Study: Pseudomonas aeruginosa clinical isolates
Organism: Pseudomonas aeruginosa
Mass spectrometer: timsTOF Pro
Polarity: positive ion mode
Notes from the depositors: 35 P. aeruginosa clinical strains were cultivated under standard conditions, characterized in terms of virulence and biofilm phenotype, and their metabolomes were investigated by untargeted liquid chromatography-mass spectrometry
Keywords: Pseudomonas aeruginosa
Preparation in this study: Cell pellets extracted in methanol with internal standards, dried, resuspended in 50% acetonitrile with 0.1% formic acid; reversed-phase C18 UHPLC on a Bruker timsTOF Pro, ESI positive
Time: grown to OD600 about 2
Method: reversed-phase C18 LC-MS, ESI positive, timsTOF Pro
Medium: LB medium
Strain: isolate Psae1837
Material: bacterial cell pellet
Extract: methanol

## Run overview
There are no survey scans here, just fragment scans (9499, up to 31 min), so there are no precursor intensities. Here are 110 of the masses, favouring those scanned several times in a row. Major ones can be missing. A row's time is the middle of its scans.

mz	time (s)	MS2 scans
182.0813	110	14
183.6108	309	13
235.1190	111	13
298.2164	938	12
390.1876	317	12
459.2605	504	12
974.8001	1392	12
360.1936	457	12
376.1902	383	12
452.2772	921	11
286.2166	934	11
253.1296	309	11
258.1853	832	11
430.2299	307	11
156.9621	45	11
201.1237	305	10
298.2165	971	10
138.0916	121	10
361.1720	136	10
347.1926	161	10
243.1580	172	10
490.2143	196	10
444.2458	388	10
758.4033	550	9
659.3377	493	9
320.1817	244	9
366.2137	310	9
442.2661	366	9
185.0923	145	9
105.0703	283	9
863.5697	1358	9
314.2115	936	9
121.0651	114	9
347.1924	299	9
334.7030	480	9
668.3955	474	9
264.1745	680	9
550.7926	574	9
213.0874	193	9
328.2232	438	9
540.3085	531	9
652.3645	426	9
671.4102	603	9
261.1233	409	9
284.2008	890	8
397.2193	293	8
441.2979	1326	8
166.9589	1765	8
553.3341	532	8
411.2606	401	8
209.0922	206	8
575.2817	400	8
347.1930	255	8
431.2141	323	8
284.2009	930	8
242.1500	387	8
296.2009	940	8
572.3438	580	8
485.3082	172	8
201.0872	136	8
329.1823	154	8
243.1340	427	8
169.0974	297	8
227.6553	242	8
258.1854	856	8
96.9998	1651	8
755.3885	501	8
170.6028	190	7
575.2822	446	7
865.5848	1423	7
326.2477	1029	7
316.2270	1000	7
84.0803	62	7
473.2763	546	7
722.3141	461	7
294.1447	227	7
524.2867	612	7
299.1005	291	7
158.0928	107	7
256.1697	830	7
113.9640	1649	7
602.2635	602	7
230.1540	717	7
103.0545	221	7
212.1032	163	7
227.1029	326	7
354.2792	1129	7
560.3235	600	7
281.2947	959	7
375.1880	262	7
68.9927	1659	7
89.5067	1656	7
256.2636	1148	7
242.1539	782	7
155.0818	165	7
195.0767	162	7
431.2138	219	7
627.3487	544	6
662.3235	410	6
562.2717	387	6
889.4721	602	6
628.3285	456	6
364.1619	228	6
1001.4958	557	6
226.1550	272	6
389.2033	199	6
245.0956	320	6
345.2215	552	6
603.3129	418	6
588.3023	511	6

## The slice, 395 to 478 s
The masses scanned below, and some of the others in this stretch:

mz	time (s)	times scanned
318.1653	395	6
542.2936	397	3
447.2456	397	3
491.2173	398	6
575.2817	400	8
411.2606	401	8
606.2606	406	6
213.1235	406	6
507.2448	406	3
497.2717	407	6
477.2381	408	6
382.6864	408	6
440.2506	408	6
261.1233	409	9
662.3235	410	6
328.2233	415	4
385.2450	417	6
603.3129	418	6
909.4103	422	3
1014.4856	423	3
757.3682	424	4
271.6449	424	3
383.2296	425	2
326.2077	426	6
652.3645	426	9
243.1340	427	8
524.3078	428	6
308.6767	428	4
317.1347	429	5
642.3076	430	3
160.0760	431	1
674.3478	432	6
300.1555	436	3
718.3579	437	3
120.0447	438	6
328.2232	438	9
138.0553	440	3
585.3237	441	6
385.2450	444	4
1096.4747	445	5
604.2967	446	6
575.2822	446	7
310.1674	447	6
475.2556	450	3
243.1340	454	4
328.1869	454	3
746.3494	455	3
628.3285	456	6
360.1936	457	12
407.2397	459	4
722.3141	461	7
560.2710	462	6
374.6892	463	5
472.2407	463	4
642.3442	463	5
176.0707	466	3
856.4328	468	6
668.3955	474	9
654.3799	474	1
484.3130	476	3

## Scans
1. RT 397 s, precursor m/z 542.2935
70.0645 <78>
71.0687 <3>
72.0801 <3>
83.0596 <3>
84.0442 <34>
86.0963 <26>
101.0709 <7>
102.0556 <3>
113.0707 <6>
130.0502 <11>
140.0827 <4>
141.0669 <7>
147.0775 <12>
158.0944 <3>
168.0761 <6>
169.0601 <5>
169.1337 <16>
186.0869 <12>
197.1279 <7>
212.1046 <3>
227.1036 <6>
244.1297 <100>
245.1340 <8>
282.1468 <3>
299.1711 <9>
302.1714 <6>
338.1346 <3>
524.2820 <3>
Ion C23H40N7O8+, likely [M+H]+ of C23H39N7O8; structure open. (p = 0.95).
Peaks: 302.1714 C13H24N3O5+; 244.1297 C10H18N3O4+; 197.1279 C10H17N2O2+; 186.0869 C7H12N3O3+; 169.1337 C9H17N2O+; 168.0761 C7H10N3O2+; 147.0775 C5H11N2O3+; 141.0669 C6H9N2O2+; 130.0502 C5H8NO3+; 113.0707 C5H9N2O+; 101.0709 C4H9N2O+; 86.0963 C5H12N+; 84.0442 C4H6NO+; 70.0645 C4H8N+
Candidates for C23H39N7O8 [M+H]+, with the chance of each: CC(C)CC(NC(=O)CNC(=O)C(N)CCC(N)=O)C(=O)N1CCCC1C(=O)NC(CCC(N)=O)C(=O)O (in silico) (0.10); CCC(C)C(NC(=O)CNC(=O)C(N)CCC(N)=O)C(=O)N1CCCC1C(=O)NC(CCC(N)=O)C(=O)O (in silico) (0.03); something else (0.87)

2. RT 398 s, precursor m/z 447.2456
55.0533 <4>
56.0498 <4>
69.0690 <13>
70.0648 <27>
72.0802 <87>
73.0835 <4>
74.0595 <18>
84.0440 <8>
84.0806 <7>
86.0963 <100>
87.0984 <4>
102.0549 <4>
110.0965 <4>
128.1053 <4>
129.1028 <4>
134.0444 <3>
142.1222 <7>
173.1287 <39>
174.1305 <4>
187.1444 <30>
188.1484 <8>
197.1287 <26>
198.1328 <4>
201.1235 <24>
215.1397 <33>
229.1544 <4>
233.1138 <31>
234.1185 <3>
Ion C19H35N4O8+, likely [M+H]+ of C19H34N4O8; structure open. (p = 0.96).
Peaks: 233.1138 C9H17N2O5+; 229.1544 C11H21N2O3+; 215.1397 C10H19N2O3+; 201.1235 C9H17N2O3+; 197.1287 C10H17N2O2+; 187.1444 C9H19N2O2+; 173.1287 C8H17N2O2+; 142.1222 C8H16NO+; 102.0549 C4H8NO2+; 86.0963 C5H12N+; 84.0806 C5H10N+; 84.0440 C4H6NO+; 74.0595 C3H8NO+; 72.0802 C4H10N+; 70.0648 C4H8N+; 56.0498 C3H6N+
Candidates for C19H34N4O8 [M+H]+, with the chance of each: CCC(C)C(N)C(=O)NC(C(=O)NC(C(=O)NC(CC(=O)O)C(=O)O)C(C)C)C(C)O (in silico) (0.14); something else (0.86)

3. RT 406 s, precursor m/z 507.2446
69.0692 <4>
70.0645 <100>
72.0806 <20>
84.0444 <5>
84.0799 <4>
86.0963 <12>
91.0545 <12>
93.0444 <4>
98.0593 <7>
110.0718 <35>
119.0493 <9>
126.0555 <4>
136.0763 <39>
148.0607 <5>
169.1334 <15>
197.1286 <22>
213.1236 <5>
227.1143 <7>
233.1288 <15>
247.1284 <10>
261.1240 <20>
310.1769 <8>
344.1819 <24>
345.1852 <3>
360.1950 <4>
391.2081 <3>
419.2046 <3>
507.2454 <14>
Ion C24H35N4O8+, likely [M+H]+ of C24H34N4O8; structure open. (p = 0.99).
Peaks: 507.2454 precursor; 344.1819 C15H26N3O6+; 310.1769 C15H24N3O4+; 261.1240 C14H17N2O3+; 247.1284 C10H19N2O5+; 233.1288 C13H17N2O2+; 227.1143 C9H15N4O3+; 213.1236 C10H17N2O3+; 197.1286 C10H17N2O2+; 169.1334 C9H17N2O+; 148.0607 C5H10NO4+; 136.0763 C8H10NO+; 119.0493 C8H7O+; 110.0718 C5H8N3+; 98.0593 C5H8NO+; 91.0545 C7H7+; 86.0963 C5H12N+; 84.0444 C4H6NO+; 72.0806 C4H10N+; 70.0645 C4H8N+
Candidates for C24H34N4O8 [M+H]+, with the chance of each: CC(C)C(NC(=O)C1CCCN1C(=O)C(N)Cc1ccc(O)cc1)C(=O)NC(CCC(=O)O)C(=O)O (in silico) (0.13); something else (0.87)

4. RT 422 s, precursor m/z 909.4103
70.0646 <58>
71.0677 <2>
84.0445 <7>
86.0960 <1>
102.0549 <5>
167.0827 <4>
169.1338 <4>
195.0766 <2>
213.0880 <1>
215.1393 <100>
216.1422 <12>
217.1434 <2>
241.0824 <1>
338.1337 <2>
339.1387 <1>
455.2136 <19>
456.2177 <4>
Fragments with one fitting formula: 84.0445 C4H6NO+, 70.0646 C4H8N+.

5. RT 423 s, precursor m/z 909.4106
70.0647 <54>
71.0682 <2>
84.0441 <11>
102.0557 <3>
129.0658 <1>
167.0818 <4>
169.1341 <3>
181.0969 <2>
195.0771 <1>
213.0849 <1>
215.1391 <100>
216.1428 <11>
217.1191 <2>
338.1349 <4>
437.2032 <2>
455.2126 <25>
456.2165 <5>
Fragments with one fitting formula: 84.0441 C4H6NO+, 70.0647 C4H8N+.

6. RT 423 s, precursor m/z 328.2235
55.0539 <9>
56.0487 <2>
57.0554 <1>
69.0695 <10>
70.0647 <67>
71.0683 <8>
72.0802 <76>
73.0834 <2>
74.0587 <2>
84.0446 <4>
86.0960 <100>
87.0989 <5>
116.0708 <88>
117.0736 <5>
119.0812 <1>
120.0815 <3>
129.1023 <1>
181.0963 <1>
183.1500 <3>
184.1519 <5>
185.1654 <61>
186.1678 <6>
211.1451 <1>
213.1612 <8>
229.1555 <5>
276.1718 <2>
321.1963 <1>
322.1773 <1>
Ion C16H30N3O4+, likely [M+H]+ of C16H29N3O4; structure open. (p = 0.98).
Peaks: 229.1555 C11H21N2O3+ (loss of C5H9NO); 185.1654 C10H21N2O+; 116.0708 C5H10NO2+; 86.0960 C5H12N+; 72.0802 C4H10N+; 70.0647 C4H8N+; 69.0695 C5H9+; 55.0539 C4H7+
Candidates for C16H29N3O4 [M+H]+, with the chance of each: Ile-Val-Pro, CCC(C)C(N)C(=O)NC(C(=O)N1CCCC1C(=O)O)C(C)C (0.10); Val-Ile-Pro, CCC(C)C(NC(=O)C(N)C(C)C)C(=O)N1CCCC1C(=O)O (0.08); Leu-Val-Pro, CC(C)CC(N)C(=O)NC(C(=O)N1CCCC1C(=O)O)C(C)C (0.06); Val-Leu-Pro, CC(C)CC(NC(=O)C(N)C(C)C)C(=O)N1CCCC1C(=O)O (0.04); something else (0.72)

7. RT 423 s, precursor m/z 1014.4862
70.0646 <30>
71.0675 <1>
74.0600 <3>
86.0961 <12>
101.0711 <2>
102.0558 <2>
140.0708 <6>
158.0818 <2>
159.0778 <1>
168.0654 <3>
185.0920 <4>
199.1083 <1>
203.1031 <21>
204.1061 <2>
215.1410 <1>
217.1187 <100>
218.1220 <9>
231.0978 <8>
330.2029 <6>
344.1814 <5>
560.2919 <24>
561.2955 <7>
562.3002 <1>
Fragments with one fitting formula: 140.0708 C7H10NO2+, 86.0961 C5H12N+, 70.0646 C4H8N+.

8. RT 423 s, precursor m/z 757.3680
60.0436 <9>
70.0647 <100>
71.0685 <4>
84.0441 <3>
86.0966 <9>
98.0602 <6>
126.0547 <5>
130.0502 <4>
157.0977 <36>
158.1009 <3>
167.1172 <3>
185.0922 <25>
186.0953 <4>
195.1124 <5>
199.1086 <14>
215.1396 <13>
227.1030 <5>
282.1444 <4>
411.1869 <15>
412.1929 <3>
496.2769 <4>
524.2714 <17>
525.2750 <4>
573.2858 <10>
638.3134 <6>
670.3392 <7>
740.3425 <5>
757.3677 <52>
Fragments with one fitting formula: 157.0977 C7H13N2O2+, 98.0602 C5H8NO+, 86.0966 C5H12N+, 70.0647 C4H8N+. Ranked ion formulas (unconfirmed): C31H57N4O17+ 0.11; C35H57N4O12S+ 0.10.

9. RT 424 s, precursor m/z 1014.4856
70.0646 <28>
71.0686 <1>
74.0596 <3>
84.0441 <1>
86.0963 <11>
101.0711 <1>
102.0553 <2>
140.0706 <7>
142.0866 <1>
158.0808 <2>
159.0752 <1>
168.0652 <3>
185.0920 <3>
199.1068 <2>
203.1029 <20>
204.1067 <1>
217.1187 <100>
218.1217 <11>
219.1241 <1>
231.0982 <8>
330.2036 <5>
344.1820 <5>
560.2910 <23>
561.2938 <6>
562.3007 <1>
Fragments with one fitting formula: 140.0706 C7H10NO2+, 86.0963 C5H12N+, 70.0646 C4H8N+.

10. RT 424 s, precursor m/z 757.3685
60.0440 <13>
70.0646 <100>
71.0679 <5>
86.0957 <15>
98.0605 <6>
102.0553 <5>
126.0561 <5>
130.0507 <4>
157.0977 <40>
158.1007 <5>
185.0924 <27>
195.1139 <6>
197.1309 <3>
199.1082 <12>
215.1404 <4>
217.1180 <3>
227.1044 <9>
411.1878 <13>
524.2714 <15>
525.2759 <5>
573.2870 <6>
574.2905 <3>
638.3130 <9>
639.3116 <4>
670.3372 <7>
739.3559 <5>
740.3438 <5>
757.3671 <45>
Ion C32H53N8O13+, likely [M+H]+ of C32H52N8O13; structure open. A better scan would help confirm this. (p = 0.70).
Peaks: 757.3671 precursor; 227.1044 C11H11N6+; 199.1082 C9H15N2O3+; 195.1139 C10H15N2O2+; 185.0924 C8H13N2O3+; 157.0977 C7H13N2O2+; 130.0507 C5H8NO3+; 126.0561 C6H8NO2+; 102.0553 C4H8NO2+; 98.0605 C5H8NO+; 86.0957 C5H12N+; 70.0646 C4H8N+; 60.0440 C2H6NO+

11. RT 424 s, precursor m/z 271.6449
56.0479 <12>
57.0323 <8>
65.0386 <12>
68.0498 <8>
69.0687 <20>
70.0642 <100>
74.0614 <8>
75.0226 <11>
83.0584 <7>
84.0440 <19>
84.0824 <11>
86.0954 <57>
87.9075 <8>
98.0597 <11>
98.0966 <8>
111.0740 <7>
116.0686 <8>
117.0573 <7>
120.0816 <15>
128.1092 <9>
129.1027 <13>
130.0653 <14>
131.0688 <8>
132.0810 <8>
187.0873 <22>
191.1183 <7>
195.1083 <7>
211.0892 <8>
Fragments with one fitting formula: 68.0498 C4H6N+, 65.0386 C5H5+.

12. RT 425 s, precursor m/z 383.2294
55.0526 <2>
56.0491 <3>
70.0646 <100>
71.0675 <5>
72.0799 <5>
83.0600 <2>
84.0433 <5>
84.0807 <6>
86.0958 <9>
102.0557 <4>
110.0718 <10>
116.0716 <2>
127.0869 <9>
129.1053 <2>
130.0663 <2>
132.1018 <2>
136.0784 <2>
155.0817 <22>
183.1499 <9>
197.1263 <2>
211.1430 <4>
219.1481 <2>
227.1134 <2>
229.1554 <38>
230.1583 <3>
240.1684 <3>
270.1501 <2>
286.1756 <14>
Ion C18H31N4O5+, likely [M+H]+ of C18H30N4O5; structure open. (p = 0.96).
Peaks: 286.1756 C13H24N3O4+ (loss of C5H7NO); 229.1554 C11H21N2O3+; 183.1499 C10H19N2O+; 155.0817 C7H11N2O2+; 127.0869 C6H11N2O+; 110.0718 C5H8N3+; 86.0958 C5H12N+; 84.0807 C5H10N+; 72.0799 C4H10N+; 70.0646 C4H8N+
Candidates for C18H30N4O5 [M+H]+, with the chance of each: CCC(C)C(NC(=O)C1CCCN1C(=O)CNC(=O)C1CCCN1)C(=O)O (in silico) (0.13); CC(C)CC(NC(=O)C1CCCN1C(=O)CNC(=O)C1CCCN1)C(=O)O (in silico) (0.05); something else (0.82)

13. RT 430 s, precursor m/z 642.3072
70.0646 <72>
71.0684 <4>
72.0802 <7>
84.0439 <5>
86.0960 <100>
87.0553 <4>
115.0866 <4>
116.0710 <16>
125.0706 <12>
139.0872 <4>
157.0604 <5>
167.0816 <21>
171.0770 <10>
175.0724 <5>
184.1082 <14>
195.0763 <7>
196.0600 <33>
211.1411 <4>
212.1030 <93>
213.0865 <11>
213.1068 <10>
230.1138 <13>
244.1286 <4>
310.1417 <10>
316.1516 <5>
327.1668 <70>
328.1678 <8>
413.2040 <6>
Ion C27H44N7O11+, likely [M+H]+ of C27H43N7O11; structure open. (p = 0.95). Likely class: Polypeptides.
Peaks: 230.1138 C9H16N3O4+; 213.0865 C9H13N2O4+; 212.1030 C9H14N3O3+; 211.1411 C6H19N4O4+; 196.0600 C9H10NO4+; 195.0763 C9H11N2O3+; 184.1082 C8H14N3O2+; 171.0770 C7H11N2O3+; 167.0816 C8H11N2O2+; 157.0604 C6H9N2O3+; 125.0706 C6H9N2O+; 116.0710 C5H10NO2+; 115.0866 C5H11N2O+; 86.0960 C5H12N+; 84.0439 C4H6NO+; 72.0802 C4H10N+; 70.0646 C4H8N+

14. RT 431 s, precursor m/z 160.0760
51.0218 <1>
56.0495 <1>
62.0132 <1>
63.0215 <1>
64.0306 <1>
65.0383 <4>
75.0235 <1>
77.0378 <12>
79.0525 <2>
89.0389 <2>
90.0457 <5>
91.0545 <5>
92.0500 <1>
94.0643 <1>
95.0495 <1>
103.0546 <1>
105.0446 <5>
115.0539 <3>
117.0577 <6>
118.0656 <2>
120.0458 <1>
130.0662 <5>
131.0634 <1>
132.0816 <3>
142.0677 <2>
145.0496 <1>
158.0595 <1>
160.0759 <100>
Ion C10H10NO+, likely [M+H]+ of C10H9NO; structure open. (p = 0.98).
Peaks: 160.0759 precursor; 132.0816 C9H10N+ (loss of CO); 130.0662 C9H8N+ (loss of CH2O); 118.0656 C8H8N+ (loss of C2H2O); 117.0577 C8H7N+•; 115.0539 C9H7+ (loss of CH3NO); 103.0546 C8H7+ (loss of C2H3NO); 95.0495 C6H7O+ (loss of C4H3N); 94.0643 C6H8N+ (loss of C4H2O); 91.0545 C7H7+ (loss of C3H3NO); 90.0457 C7H6+•; 89.0389 C7H5+ (loss of C3H5NO); 77.0378 C6H5+ (loss of C4H5NO); 65.0383 C5H5+ (loss of C5H5NO); 56.0495 C3H6N+

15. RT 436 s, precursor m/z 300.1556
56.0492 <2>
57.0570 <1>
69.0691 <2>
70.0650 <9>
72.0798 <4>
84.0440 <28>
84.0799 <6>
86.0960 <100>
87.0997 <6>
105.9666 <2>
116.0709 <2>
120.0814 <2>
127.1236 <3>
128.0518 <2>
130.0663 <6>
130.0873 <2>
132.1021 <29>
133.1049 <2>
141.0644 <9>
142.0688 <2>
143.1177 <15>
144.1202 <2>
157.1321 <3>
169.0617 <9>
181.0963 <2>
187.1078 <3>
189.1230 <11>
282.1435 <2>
Ion C13H22N3O5+, likely [M+H]+ of C13H21N3O5; structure open. (p = 0.74).
Peaks: 189.1230 C8H17N2O3+; 169.0617 C7H9N2O3+; 143.1177 C7H15N2O+; 132.1021 C6H14NO2+; 86.0960 C5H12N+; 84.0440 C4H6NO+; 70.0650 C4H8N+
Candidates for C13H21N3O5 [M+H]+, with the chance of each: CCC(C)C(NC(=O)CNC(=O)C1CCC(=O)N1)C(=O)O (in silico) (0.13); something else (0.87)

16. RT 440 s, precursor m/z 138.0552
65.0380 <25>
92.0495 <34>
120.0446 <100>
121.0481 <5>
Composition C7H8NO2+; not identified further. (p = 1.00).
Peaks: 120.0446 C7H6NO+ (loss of H2O); 92.0495 C6H6N+ (loss of CH2O2); 65.0380 C5H5+ (loss of C2H3NO2)

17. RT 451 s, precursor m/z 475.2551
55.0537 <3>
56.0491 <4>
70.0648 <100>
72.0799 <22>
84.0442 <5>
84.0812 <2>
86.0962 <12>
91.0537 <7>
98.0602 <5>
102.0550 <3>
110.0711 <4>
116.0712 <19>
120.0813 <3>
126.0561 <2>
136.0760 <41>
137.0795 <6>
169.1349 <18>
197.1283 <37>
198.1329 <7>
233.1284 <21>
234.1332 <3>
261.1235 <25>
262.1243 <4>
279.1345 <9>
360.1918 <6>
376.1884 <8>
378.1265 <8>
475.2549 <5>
Ion C24H35N4O6+, likely [M+H]+ of C24H34N4O6; structure open. (p = 0.98). Likely class: Polypeptides.
Peaks: 475.2549 precursor; 360.1918 C19H26N3O4+; 279.1345 C14H19N2O4+; 261.1235 C14H17N2O3+; 233.1284 C13H17N2O2+; 197.1283 C10H17N2O2+; 136.0760 C8H10NO+; 116.0712 C5H10NO2+; 110.0711 C5H8N3+; 98.0602 C5H8NO+; 91.0537 C7H7+; 86.0962 C5H12N+; 84.0442 C4H6NO+; 70.0648 C4H8N+
Candidates for C24H34N4O6 [M+H]+, with the chance of each: CC(C)C(N)C(=O)N1CCCC1C(=O)NC(Cc1ccc(O)cc1)C(=O)N1CCCC1C(=O)O (in silico) (0.22); something else (0.78)

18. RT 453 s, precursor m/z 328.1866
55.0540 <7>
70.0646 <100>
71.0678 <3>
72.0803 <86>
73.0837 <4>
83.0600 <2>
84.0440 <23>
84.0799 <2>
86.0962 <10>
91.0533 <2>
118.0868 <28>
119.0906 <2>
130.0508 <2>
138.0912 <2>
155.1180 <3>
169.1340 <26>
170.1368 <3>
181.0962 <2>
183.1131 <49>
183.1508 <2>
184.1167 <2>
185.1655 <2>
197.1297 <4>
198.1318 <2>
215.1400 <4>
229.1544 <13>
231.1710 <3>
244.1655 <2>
Ion C15H26N3O5+, likely [M+H]+ of C15H25N3O5; structure open. (p = 0.90).
Peaks: 229.1544 C11H21N2O3+ (loss of C4H5NO2); 197.1297 C10H17N2O2+; 183.1131 C9H15N2O2+; 169.1340 C9H17N2O+; 118.0868 C5H12NO2+; 86.0962 C5H12N+; 84.0440 C4H6NO+; 72.0803 C4H10N+; 70.0646 C4H8N+; 55.0540 C4H7+
Candidates, with the chance of each: CC(C)C(NC(=O)C(NC(=O)C1CCC(=O)N1)C(C)C)C(=O)O as [M+H]+ (in silico) (0.16); Glu-Val-Val, CC(C)C(NC(=O)C(NC(=O)C(N)CCC(=O)O)C(C)C)C(=O)O as [M+H-H2O]+ (0.10); something else (0.74)

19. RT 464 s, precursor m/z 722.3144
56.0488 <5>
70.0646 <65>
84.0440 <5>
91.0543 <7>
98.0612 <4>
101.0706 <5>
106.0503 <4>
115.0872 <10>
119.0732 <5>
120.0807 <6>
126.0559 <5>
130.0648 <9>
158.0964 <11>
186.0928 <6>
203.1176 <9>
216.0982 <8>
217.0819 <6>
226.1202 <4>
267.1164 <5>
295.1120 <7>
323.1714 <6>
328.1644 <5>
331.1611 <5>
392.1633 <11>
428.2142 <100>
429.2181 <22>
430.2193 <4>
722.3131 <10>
Ion C32H48N7O10S+, likely [M+H]+ of C32H47N7O10S; structure open. A better scan would help confirm this. (p = 0.72).
Peaks: 722.3131 precursor; 428.2142 C18H30N5O7+; 328.1644 C10H26N5O5S+; 217.0819 C8H13N2O5+; 216.0982 C8H14N3O4+; 203.1176 C12H15N2O+; 158.0964 C11H12N+; 130.0648 C9H8N+; 126.0559 C6H8NO2+; 120.0807 C8H10N+; 115.0872 C5H11N2O+; 106.0503 C3H8NO3+; 101.0706 C4H9N2O+; 91.0543 C7H7+; 84.0440 C4H6NO+; 70.0646 C4H8N+; 56.0488 C3H6N+
Candidates for C32H47N7O10S [M+H]+, with the chance of each: CS(=O)CCC(N)C(=O)NC(Cc1ccccc1)C(=O)N1CCCC1C(=O)N1CCCC1C(=O)NC(CCC(N)=O)C(=O)NC(CO)C(=O)O (in silico) (0.14); something else (0.86)

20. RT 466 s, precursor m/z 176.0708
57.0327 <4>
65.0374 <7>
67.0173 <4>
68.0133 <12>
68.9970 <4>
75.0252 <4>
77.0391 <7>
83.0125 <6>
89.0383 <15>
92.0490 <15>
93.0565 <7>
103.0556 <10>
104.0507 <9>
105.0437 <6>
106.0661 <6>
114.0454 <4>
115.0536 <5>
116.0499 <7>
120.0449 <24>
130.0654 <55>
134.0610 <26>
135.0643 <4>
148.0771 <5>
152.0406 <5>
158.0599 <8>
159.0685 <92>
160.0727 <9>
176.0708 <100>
Ion C10H10NO2+, likely [M+H]+ of C10H9NO2; structure open. (p = 0.93).
Peaks: 176.0708 precursor; 159.0685 C10H9NO+•; 158.0599 C10H8NO+ (loss of H2O); 134.0610 C8H8NO+ (loss of C2H2O); 130.0654 C9H8N+ (loss of CH2O2); 120.0449 C7H6NO+ (loss of C3H4O); 116.0499 C8H6N+ (loss of C2H4O2); 115.0536 C9H7+ (loss of CH3NO2); 106.0661 C7H8N+ (loss of C3H2O2); 92.0490 C6H6N+ (loss of C4H4O2); 89.0383 C7H5+ (loss of C3H5NO2); 83.0125 C4H3O2+ (loss of C6H7N); 77.0391 C6H5+ (loss of C4H5NO2); 68.0133 C3H2NO+; 67.0173 C4H3O+; 57.0327 C3H5O+
Candidates for C10H9NO2 [M+H]+, with the chance of each: 1-hydroxy-2-methylquinolin-4-one, Cc1cc(=O)c2ccccc2n1O (0.46); something else (0.54)

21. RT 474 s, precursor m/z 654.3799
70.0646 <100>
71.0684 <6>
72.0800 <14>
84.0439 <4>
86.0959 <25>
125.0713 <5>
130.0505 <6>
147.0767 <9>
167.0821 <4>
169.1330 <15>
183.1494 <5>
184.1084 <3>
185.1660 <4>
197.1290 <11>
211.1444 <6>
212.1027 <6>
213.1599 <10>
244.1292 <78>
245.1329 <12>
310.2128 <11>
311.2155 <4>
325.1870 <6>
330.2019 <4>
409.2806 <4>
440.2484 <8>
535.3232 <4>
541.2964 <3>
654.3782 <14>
Ion C30H52N7O9+, likely [M+H]+ of C30H51N7O9; structure open. (p = 0.91).
Peaks: 654.3782 precursor; 330.2019 C15H28N3O5+; 310.2128 C16H28N3O3+; 244.1292 C10H18N3O4+; 213.1599 C11H21N2O2+; 212.1027 C9H14N3O3+; 211.1444 C11H19N2O2+; 197.1290 C10H17N2O2+; 183.1494 C10H19N2O+; 169.1330 C9H17N2O+; 167.0821 C8H11N2O2+; 147.0767 C5H11N2O3+; 130.0505 C5H8NO3+; 125.0713 C6H9N2O+; 86.0959 C5H12N+; 84.0439 C4H6NO+; 72.0800 C4H10N+; 70.0646 C4H8N+

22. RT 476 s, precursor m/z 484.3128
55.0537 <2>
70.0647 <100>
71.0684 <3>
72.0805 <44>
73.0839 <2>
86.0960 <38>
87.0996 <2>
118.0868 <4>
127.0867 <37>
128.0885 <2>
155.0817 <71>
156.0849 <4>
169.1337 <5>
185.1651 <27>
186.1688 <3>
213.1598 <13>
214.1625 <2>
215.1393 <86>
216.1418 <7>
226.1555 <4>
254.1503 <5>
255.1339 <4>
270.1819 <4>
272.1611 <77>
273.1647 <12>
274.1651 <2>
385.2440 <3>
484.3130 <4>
Ion C23H42N5O6+, likely [M+H]+ of C23H41N5O6; structure open. (p = 1.00). Likely class: Polypeptides.
Peaks: 484.3130 precursor; 272.1611 C12H22N3O4+; 255.1339 C12H19N2O4+; 254.1503 C12H20N3O3+; 226.1555 C11H20N3O2+; 215.1393 C10H19N2O3+; 213.1598 C11H21N2O2+; 185.1651 C10H21N2O+; 169.1337 C9H17N2O+; 155.0817 C7H11N2O2+; 127.0867 C6H11N2O+; 86.0960 C5H12N+; 72.0805 C4H10N+; 70.0647 C4H8N+
Candidates for C23H41N5O6 [M+H]+, with the chance of each: CC(C)CC(NC(=O)C(N)C(C)C)C(=O)NCC(=O)N1CCCC1C(=O)NC(C(=O)O)C(C)C (0.47); CCC(C)C(NC(=O)C(N)C(C)C)C(=O)NCC(=O)N1CCCC1C(=O)NC(C(=O)O)C(C)C (in silico) (0.04); CCC(C)C(N)C(=O)NC(C(=O)NCC(=O)N1CCCC1C(=O)NC(C(=O)O)C(C)C)C(C)C (in silico) (0.04); something else (0.45)

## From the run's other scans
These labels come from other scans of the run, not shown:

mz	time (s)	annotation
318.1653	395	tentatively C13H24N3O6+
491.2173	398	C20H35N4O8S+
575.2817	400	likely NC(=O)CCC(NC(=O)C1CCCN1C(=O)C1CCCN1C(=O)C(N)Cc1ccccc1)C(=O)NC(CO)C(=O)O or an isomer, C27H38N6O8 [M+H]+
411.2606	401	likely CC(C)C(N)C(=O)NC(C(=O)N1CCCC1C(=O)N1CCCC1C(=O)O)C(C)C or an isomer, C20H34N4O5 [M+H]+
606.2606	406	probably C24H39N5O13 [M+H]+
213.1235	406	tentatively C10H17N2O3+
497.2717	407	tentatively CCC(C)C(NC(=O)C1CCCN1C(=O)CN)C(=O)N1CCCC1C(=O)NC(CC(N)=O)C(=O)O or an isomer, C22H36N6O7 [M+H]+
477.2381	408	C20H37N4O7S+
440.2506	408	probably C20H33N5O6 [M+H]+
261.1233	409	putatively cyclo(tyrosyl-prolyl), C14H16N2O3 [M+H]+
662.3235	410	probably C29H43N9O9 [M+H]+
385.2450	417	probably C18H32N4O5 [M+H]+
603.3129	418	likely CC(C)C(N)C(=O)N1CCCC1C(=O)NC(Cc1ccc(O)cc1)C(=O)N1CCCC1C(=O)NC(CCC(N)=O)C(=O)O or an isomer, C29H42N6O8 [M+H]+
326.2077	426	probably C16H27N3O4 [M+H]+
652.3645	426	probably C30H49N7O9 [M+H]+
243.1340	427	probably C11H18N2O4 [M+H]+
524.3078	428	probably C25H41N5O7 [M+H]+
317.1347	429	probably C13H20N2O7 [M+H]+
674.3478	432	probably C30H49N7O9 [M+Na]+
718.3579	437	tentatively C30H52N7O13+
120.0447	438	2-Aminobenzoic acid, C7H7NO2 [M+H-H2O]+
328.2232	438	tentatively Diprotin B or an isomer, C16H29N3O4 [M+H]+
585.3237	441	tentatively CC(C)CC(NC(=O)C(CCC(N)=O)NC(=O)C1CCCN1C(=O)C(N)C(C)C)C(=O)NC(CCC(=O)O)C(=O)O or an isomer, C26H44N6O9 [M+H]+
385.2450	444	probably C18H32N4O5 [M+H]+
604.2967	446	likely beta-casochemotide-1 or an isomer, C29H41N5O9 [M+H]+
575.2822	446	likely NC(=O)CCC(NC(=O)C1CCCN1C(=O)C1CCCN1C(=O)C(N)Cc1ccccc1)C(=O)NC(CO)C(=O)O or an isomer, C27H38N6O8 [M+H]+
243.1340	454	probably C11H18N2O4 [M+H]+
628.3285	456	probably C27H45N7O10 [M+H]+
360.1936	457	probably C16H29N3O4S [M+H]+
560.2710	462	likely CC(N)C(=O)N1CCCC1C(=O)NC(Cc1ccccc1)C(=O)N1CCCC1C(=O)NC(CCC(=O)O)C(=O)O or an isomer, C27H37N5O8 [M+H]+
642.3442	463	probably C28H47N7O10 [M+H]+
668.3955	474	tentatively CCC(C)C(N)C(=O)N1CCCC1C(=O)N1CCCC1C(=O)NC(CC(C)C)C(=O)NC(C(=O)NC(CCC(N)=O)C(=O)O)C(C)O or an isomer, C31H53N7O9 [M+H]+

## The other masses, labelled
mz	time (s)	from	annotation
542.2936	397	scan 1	probably C23H39N7O8 [M+H]+
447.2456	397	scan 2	probably C19H34N4O8 [M+H]+
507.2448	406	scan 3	probably C24H34N4O8 [M+H]+
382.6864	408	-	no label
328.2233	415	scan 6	probably C16H29N3O4 [M+H]+
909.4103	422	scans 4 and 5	no label
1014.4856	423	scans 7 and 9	no label
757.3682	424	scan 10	probably C32H52N8O13 [M+H]+
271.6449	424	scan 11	no label
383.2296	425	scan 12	probably C18H30N4O5 [M+H]+
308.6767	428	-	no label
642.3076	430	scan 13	probably C27H43N7O11 [M+H]+
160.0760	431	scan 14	probably C10H9NO [M+H]+
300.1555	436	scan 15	probably C13H21N3O5 [M+H]+
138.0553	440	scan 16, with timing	probably [M+H]+ of the molecule that gives 120.0447 (2-Aminobenzoic acid)
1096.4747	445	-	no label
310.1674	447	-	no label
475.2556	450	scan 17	probably C24H34N4O6 [M+H]+
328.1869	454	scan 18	probably C15H25N3O5 [M+H]+
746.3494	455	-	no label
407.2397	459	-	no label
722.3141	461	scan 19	probably C32H47N7O10S [M+H]+
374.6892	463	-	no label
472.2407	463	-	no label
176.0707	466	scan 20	probably C10H9NO2 [M+H]+
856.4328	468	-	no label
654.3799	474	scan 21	probably C30H51N7O9 [M+H]+
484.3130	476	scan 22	probably C23H41N5O6 [M+H]+

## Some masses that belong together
- At 438 s, 2 masses probably come from one molecule, 2-Aminobenzoic acid (C7H7NO2): 120.0447 [M+H-H2O]+ and 138.0553 [M+H]+.